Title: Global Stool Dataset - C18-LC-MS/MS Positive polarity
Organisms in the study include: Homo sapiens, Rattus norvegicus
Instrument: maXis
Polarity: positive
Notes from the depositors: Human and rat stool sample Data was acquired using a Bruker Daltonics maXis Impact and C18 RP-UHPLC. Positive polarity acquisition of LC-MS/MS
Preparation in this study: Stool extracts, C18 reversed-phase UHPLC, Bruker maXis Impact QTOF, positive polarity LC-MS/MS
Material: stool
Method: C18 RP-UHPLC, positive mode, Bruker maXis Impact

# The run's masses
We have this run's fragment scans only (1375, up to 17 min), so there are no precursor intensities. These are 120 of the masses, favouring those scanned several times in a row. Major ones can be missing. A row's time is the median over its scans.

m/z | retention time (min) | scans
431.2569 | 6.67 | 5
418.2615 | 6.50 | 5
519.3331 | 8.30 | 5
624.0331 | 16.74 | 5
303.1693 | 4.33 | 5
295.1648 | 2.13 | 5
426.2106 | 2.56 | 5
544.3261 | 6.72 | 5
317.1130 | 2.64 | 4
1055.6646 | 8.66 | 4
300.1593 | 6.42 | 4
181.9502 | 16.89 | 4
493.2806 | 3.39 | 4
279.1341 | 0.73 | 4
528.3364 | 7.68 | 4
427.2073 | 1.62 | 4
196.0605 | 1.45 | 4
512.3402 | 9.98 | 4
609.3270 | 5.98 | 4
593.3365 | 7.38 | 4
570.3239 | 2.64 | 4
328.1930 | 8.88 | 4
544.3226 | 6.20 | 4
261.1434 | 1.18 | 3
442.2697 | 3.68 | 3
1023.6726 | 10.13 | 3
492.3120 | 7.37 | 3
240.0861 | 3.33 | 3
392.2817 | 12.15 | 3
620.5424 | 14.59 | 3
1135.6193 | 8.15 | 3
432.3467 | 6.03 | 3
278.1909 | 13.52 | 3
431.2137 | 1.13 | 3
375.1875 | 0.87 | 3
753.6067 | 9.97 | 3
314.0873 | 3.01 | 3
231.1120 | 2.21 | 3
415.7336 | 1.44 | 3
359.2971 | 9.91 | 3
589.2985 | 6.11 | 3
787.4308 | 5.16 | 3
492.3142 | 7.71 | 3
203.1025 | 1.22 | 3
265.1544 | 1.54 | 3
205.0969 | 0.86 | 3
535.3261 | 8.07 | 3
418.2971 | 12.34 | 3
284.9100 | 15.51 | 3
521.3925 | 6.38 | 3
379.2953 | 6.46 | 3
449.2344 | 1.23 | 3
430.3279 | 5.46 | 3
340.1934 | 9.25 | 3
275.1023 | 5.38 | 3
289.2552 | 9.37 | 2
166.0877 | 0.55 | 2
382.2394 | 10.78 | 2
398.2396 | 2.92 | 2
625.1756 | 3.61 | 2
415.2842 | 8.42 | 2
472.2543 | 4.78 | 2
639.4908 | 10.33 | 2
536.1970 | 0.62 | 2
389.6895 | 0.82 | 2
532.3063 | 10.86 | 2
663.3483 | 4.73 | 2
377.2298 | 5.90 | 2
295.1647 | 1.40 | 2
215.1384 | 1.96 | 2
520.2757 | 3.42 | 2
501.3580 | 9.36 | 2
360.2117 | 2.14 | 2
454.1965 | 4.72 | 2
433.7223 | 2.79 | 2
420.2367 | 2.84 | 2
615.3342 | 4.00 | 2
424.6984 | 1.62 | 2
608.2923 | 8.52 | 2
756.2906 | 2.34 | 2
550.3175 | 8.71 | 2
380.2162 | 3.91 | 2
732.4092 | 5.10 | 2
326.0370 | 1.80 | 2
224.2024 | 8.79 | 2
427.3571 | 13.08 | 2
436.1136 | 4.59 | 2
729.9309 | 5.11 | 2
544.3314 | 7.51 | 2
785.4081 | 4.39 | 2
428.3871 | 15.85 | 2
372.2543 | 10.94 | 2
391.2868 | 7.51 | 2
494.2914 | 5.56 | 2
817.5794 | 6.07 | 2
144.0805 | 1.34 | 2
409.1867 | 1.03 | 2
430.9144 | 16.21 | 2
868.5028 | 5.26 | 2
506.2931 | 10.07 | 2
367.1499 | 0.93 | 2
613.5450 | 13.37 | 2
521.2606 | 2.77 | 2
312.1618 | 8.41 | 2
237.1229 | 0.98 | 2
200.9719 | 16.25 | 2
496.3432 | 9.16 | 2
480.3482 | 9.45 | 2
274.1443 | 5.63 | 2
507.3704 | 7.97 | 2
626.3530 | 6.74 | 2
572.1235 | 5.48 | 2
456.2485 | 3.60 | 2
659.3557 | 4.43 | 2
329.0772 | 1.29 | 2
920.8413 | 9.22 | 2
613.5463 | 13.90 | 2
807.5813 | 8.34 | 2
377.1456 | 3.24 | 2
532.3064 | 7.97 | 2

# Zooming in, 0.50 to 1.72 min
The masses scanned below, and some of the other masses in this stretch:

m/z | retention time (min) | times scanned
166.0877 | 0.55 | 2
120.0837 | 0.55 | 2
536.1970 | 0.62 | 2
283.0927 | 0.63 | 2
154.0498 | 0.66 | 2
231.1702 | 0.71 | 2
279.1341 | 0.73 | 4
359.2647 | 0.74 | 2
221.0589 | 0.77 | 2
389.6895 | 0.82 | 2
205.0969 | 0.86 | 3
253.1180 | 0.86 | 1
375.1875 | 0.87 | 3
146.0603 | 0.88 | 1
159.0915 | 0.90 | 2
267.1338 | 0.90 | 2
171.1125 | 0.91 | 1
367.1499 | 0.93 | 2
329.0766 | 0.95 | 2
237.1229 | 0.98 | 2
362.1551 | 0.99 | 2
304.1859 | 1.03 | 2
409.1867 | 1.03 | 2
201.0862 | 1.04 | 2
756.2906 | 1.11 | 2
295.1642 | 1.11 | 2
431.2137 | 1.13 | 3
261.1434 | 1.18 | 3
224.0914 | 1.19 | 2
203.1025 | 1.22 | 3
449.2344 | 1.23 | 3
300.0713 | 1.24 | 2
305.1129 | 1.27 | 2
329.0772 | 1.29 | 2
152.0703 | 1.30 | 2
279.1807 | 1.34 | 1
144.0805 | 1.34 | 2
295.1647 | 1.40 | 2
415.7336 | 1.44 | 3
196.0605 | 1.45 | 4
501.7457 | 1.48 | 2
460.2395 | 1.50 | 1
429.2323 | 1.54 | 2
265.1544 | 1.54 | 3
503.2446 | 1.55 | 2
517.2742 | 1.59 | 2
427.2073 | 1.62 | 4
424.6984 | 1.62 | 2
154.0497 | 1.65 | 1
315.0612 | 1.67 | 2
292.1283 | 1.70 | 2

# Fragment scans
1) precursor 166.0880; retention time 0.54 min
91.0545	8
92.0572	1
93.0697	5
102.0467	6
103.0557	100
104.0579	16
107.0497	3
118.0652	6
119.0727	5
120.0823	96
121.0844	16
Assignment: [M+H]+ of C9H11NO2; best candidate, uncertain: Phenylalanine, NC(Cc1ccccc1)C(=O)O. Estimated probability 0.67.
Peak formulas, by exact mass: 91.0545 C7H7+ loss of C2H5NO2; 93.0697 C7H9+ loss of C2H3NO2; 103.0557 C8H7+ loss of CH5NO2; 118.0652 C8H8N+ loss of CH4O2
Candidates for C9H11NO2 [M+H]+, with the chance of each: Phenylalanine, NC(Cc1ccccc1)C(=O)O, p=67%; other, p=33%

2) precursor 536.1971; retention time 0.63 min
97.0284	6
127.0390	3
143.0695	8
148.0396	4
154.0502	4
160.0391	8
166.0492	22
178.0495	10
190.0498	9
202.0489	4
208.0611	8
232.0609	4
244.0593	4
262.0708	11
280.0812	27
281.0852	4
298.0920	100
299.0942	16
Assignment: Ranked ion formulas (unconfirmed): C26H34NO9S+ 0.21. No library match.

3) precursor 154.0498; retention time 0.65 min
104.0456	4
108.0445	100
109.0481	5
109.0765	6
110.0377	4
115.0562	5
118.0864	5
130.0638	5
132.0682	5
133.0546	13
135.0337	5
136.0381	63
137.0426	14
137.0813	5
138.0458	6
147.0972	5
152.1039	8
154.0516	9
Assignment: Ion C7H8NO3+, likely [M+H]+ of C7H7NO3; structure open. A better scan would help confirm this. Estimated probability 0.73.
Peak formulas, by exact mass: 108.0445 C6H6NO+ loss of CH2O2; 136.0381 C7H6NO2+ loss of H2O; 154.0516 precursor

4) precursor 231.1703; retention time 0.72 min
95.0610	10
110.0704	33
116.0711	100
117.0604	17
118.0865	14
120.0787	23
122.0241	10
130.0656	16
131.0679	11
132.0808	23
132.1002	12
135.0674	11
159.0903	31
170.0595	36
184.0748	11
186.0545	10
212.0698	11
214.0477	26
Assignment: Tentative composition C11H23N2O3+. A better scan would help confirm this. Estimated probability 0.72.
Peak formulas, by exact mass: 95.0610 C5H7N2+; 116.0711 C5H10NO2+; 118.0865 C5H12NO2+; 132.0808 C9H10N+

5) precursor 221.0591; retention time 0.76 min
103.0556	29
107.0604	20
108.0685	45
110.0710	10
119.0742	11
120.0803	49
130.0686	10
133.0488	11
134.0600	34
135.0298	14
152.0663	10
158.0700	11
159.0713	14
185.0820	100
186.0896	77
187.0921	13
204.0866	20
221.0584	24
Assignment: Tentative composition C10H10ClN4+. Estimated probability 0.74.
Peak formulas, by exact mass: 103.0556 C8H7+; 107.0604 C6H7N2+; 158.0700 C9H8N3+ loss of CH2ClN; 185.0820 C10H9N4+ loss of HCl; 221.0584 precursor
Candidates for C10H9ClN4 [M+H]+, with the chance of each: 4-N-(6-chloropyridazin-3-yl)benzene-1,4-diamine, Nc1ccc(Nc2ccc(Cl)nn2)cc1, p=11%; Nc1ccc(Nc2nccc(Cl)n2)cc1 (in silico), p=5%; other, p=84%

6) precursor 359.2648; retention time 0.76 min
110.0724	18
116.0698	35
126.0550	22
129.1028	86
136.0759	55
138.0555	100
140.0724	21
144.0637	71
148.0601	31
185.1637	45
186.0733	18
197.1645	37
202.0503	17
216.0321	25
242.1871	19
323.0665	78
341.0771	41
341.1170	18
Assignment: Tentative composition C17H35N4O4+. A better scan would help confirm this. Estimated probability 0.74.
Peak formulas, by exact mass: 110.0724 C5H8N3+; 126.0550 C6H8NO2+; 129.1028 C6H13N2O+; 136.0759 C8H10NO+; 138.0555 C7H8NO2+; 140.0724 C7H10NO2+; 148.0601 C5H10NO4+; 185.1637 C10H21N2O+; 197.1645 C11H21N2O+; 242.1871 C12H24N3O2+
Candidates for C17H34N4O4 [M+H]+, with the chance of each: Lys-Val-Leu, CC(C)CC(NC(=O)C(NC(=O)C(N)CCCCN)C(C)C)C(=O)O, p=17%; Val-Lys-Leu, CC(C)CC(NC(=O)C(CCCCN)NC(=O)C(N)C(C)C)C(=O)O, p=7%; Lys-Val-Ile, CCC(C)C(NC(=O)C(NC(=O)C(N)CCCCN)C(C)C)C(=O)O, p=6%; other, p=70%

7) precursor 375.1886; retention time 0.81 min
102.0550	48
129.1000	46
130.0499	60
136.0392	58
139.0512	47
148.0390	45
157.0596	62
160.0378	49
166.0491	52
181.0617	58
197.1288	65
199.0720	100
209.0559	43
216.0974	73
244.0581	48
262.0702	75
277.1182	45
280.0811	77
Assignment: Ion C15H27N4O7+, likely [M+H]+ of C15H26N4O7; structure open. A better scan would help confirm this. Estimated probability 0.89.
Peak formulas, by exact mass: 102.0550 C4H8NO2+; 130.0499 C5H8NO3+; 136.0392 C7H6NO2+; 139.0512 C6H7N2O2+; 148.0390 C8H6NO2+; 157.0596 C6H9N2O3+; 181.0617 C8H9N2O3+; 197.1288 C10H17N2O2+; 199.0720 C8H11N2O4+; 216.0974 C8H14N3O4+; 244.0581 C8H10N3O6+; 262.0702 C8H12N3O7+
Candidates for C15H26N4O7 [M+H]+, with the chance of each: Asn-Glu-Leu, CC(C)CC(NC(=O)C(CCC(=O)O)NC(=O)C(N)CC(N)=O)C(=O)O, p=11%; Asn-Glu-Ile, CCC(C)C(NC(=O)C(CCC(=O)O)NC(=O)C(N)CC(N)=O)C(=O)O, p=7%; other, p=82%

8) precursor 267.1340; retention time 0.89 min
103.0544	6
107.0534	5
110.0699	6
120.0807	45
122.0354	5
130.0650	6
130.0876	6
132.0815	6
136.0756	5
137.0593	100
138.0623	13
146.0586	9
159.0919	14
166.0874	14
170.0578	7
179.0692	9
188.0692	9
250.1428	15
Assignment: Ranked ion formulas (unconfirmed): C13H19N2O4+ 0.26. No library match.

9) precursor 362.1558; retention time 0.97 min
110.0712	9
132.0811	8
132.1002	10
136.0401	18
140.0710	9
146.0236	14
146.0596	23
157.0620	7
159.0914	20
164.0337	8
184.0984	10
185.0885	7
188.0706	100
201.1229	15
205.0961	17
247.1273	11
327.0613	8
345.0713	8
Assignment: Ranked ion formulas (unconfirmed): C18H24N3O3S+ 0.44. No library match.

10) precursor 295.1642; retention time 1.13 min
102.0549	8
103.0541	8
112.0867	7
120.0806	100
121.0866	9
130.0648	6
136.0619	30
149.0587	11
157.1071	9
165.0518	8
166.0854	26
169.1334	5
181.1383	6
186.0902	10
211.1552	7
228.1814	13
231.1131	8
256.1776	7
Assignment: Tentative composition C15H23N2O4+. A better scan would help confirm this. Estimated probability 0.70.
Peak formulas, by exact mass: 102.0549 C4H8NO2+; 103.0541 C8H7+; 130.0648 C9H8N+; 136.0619 C4H10NO4+; 149.0587 C9H9O2+; 166.0854 C9H12NO2+; 169.1334 C9H17N2O+; 186.0902 C12H12NO+; 231.1131 C13H15N2O2+

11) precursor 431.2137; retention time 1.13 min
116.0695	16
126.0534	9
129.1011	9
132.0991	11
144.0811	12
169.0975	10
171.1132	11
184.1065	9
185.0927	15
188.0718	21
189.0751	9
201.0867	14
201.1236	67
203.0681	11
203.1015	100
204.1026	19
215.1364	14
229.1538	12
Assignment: Low-mass fragments fit 116.0695 C5H10NO2+. No confident formula. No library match.

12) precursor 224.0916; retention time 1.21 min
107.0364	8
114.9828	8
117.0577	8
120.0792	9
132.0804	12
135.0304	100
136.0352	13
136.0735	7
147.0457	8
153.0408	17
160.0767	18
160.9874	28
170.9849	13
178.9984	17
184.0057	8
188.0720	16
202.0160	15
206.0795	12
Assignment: Ion C11H14NO4+, likely [M+H]+ of C11H13NO4; structure open. Estimated probability 0.89.
Peak formulas, by exact mass: 132.0804 C9H10N+ loss of C2H4O4; 147.0457 C9H7O2+ loss of C2H7NO2; 160.0767 C10H10NO+ loss of CH2O2 + H2O; 188.0720 C11H10NO2+ loss of 2 H2O

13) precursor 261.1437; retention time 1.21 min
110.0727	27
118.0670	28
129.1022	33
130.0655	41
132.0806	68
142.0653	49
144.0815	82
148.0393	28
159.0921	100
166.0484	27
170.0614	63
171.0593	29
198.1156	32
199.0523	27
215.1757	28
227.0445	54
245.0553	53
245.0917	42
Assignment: Tentative composition C11H21N2O5+. The call may need more than this one scan. Estimated probability 0.63.
Peak formulas, by exact mass: 118.0670 C8H8N+; 129.1022 C6H13N2O+; 130.0655 C9H8N+; 132.0806 C9H10N+; 142.0653 C10H8N+; 144.0815 C10H10N+; 148.0393 C8H6NO2+; 159.0921 C10H11N2+

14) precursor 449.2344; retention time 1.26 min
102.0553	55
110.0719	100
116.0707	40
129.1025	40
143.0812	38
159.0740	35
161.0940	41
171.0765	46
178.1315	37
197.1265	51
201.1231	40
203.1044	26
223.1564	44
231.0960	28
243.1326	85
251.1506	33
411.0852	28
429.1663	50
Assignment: Low-mass fragments fit 116.0707 C5H10NO2+, 102.0553 C4H8NO2+. No confident formula. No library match.

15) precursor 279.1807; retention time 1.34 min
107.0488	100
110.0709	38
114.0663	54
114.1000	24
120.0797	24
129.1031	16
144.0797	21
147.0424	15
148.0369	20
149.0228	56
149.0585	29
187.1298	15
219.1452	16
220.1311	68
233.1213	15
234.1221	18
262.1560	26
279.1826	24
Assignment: Neutral losses: C2H7N to 234.1221. Ranked ion formulas (unconfirmed): C12H24N4NaO2+ 0.17; C14H23N4O2+ 0.12. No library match.

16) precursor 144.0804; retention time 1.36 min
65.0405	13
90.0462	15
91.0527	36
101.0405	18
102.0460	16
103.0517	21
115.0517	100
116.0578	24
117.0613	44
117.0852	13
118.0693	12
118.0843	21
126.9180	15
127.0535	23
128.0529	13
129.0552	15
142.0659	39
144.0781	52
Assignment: Composition C10H10N+; not identified further. A better scan would help confirm this.

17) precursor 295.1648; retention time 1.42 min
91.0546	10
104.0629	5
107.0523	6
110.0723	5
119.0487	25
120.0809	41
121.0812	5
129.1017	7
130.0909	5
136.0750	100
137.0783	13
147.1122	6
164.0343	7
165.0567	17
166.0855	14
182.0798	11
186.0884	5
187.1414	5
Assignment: Ion C15H23N2O4+, likely [M+H]+ of C15H22N2O4; structure open. Estimated probability 0.81. Likely class: Carboxylic acids and derivatives.
Peak formulas, by exact mass: 91.0546 C7H7+; 119.0487 C8H7O+; 129.1017 C6H13N2O+; 136.0750 C8H10NO+; 147.1122 C6H15N2O2+; 164.0343 C8H6NO3+; 165.0567 C9H9O3+; 166.0855 C9H12NO2+; 182.0798 C9H12NO3+

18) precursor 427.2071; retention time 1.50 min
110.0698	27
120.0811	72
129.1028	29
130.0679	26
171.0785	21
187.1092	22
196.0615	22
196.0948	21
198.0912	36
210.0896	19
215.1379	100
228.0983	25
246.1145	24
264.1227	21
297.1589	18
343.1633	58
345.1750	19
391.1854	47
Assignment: Ion C20H31N2O8+, likely [M+H]+ of C20H30N2O8; structure open. A better scan would help confirm this. Estimated probability 0.74.
Peak formulas, by exact mass: 129.1028 C6H13N2O+; 171.0785 C7H11N2O3+; 187.1092 C8H15N2O3+; 196.0615 C9H10NO4+; 198.0912 C13H12NO+; 215.1379 C10H19N2O3+; 246.1145 C14H16NO3+; 264.1227 C14H18NO4+; 297.1589 C18H21N2O2+; 391.1854 C20H27N2O6+ loss of 2 H2O
Candidates for C20H30N2O8 [M+H]+, with the chance of each: CC(C)C(NC(=O)C(Cc1ccccc1)NCC(=O)C(O)C(O)C(O)CO)C(=O)O (in silico), p=10%; other, p=90%

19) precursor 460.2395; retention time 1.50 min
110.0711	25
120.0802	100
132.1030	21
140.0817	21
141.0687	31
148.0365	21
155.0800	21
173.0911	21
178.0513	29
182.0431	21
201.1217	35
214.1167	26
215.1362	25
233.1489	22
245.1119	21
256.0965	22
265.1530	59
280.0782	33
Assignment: No confident formula. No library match.

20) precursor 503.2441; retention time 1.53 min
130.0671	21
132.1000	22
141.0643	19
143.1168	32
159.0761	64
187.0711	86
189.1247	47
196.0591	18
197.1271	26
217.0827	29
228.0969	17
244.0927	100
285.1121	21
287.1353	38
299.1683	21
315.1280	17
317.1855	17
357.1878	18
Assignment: Neutral losses: C6H10O4 to 357.1878. No confident formula. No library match.

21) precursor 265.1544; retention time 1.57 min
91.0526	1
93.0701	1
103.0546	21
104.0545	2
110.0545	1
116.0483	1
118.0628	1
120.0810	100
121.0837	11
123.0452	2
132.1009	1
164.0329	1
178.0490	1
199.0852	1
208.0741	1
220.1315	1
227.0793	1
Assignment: [M+H]+ of C14H20N2O3; probably Phenylalanylvaline, CC(C)C(NC(=O)C(N)Cc1ccccc1)C(=O)O or a near isomer. Estimated probability 0.76. Likely class: Carboxylic acids and derivatives.
Peak formulas, by exact mass: 103.0546 C8H7+

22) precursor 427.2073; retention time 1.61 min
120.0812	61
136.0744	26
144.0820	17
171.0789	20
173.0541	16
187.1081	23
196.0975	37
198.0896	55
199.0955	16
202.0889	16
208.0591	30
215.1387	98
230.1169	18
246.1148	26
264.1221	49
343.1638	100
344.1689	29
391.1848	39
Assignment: Neutral losses: 2 H2O to 391.1848. No confident formula. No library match.

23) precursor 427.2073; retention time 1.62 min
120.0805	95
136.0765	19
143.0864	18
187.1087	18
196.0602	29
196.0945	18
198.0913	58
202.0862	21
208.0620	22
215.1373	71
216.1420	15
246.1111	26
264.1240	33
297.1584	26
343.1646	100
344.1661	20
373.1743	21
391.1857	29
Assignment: Tentative composition C20H31N2O8+. A better scan would help confirm this. Estimated probability 0.64.
Peak formulas, by exact mass: 136.0765 C8H10NO+; 143.0864 C11H11+; 187.1087 C8H15N2O3+; 196.0602 C9H10NO4+; 198.0913 C13H12NO+; 202.0862 C12H12NO2+; 208.0620 C10H10NO4+; 215.1373 C10H19N2O3+; 264.1240 C14H18NO4+; 343.1646 C19H23N2O4+; 391.1857 C20H27N2O6+ loss of 2 H2O

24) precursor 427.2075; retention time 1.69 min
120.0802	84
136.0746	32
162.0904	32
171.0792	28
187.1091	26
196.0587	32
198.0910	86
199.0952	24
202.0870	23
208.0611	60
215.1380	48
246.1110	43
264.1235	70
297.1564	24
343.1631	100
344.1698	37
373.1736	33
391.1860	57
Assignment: Ion C20H31N2O8+, likely [M+H]+ of C20H30N2O8; structure open. A better scan would help confirm this. Estimated probability 0.76.
Peak formulas, by exact mass: 136.0746 C8H10NO+; 162.0904 C10H12NO+; 171.0792 C12H11O+; 187.1091 C8H15N2O3+; 198.0910 C13H12NO+; 202.0870 C12H12NO2+; 208.0611 C10H10NO4+; 215.1380 C10H19N2O3+; 264.1235 C14H18NO4+; 297.1564 C12H25O8+; 344.1698 C16H26NO7+ loss of C4H5NO; 391.1860 C20H27N2O6+ loss of 2 H2O
Candidates for C20H30N2O8 [M+H]+, with the chance of each: CC(C)C(NC(=O)C(Cc1ccccc1)NCC(=O)C(O)C(O)C(O)CO)C(=O)O (in silico), p=10%; other, p=90%

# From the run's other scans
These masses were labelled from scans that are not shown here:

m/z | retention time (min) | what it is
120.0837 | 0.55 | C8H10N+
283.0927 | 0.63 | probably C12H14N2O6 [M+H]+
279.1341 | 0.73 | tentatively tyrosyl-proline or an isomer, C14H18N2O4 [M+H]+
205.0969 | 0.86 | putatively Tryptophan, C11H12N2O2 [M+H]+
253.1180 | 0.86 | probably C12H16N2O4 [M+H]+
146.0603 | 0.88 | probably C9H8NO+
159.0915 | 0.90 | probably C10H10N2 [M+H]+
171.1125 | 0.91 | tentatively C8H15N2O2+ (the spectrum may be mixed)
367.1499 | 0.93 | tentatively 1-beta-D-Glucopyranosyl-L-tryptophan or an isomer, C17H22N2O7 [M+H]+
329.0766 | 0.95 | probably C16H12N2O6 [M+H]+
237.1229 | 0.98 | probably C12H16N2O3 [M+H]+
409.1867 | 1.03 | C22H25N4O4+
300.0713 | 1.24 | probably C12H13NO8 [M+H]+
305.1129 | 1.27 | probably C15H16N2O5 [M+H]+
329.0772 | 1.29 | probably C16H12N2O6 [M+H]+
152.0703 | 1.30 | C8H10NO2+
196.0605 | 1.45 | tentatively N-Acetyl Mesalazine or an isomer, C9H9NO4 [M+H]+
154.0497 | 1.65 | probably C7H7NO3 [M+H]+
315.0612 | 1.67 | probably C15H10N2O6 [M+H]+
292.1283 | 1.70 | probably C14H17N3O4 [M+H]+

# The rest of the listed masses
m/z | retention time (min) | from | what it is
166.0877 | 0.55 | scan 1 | tentatively Phenylalanine, C9H11NO2 [M+H]+
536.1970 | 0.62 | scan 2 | unassigned
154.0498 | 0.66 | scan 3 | probably C7H7NO3 [M+H]+
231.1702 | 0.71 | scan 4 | tentatively C11H23N2O3+
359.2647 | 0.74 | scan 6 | tentatively C17H35N4O4+
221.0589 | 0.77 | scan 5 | tentatively C10H10ClN4+
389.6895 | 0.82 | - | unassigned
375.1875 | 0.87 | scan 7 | probably C15H26N4O7 [M+H]+
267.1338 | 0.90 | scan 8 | unassigned
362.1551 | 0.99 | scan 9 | unassigned
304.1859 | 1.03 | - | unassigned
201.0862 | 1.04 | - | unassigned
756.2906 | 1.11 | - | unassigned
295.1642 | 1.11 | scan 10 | tentatively C15H23N2O4+
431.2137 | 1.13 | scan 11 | unassigned
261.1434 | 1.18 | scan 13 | tentatively C11H21N2O5+
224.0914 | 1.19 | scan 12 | probably C11H13NO4 [M+H]+
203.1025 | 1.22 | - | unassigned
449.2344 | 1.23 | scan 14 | unassigned
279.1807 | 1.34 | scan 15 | unassigned
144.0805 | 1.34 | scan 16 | probably C10H10N+
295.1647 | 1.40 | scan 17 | probably C15H22N2O4 [M+H]+
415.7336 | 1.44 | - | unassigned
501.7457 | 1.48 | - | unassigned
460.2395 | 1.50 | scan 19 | unassigned
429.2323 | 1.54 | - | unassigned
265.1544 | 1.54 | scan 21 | likely Phenylalanylvaline or an isomer, C14H20N2O3 [M+H]+
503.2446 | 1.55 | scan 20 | unassigned
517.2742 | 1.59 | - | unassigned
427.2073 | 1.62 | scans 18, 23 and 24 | probably C20H30N2O8 [M+H]+
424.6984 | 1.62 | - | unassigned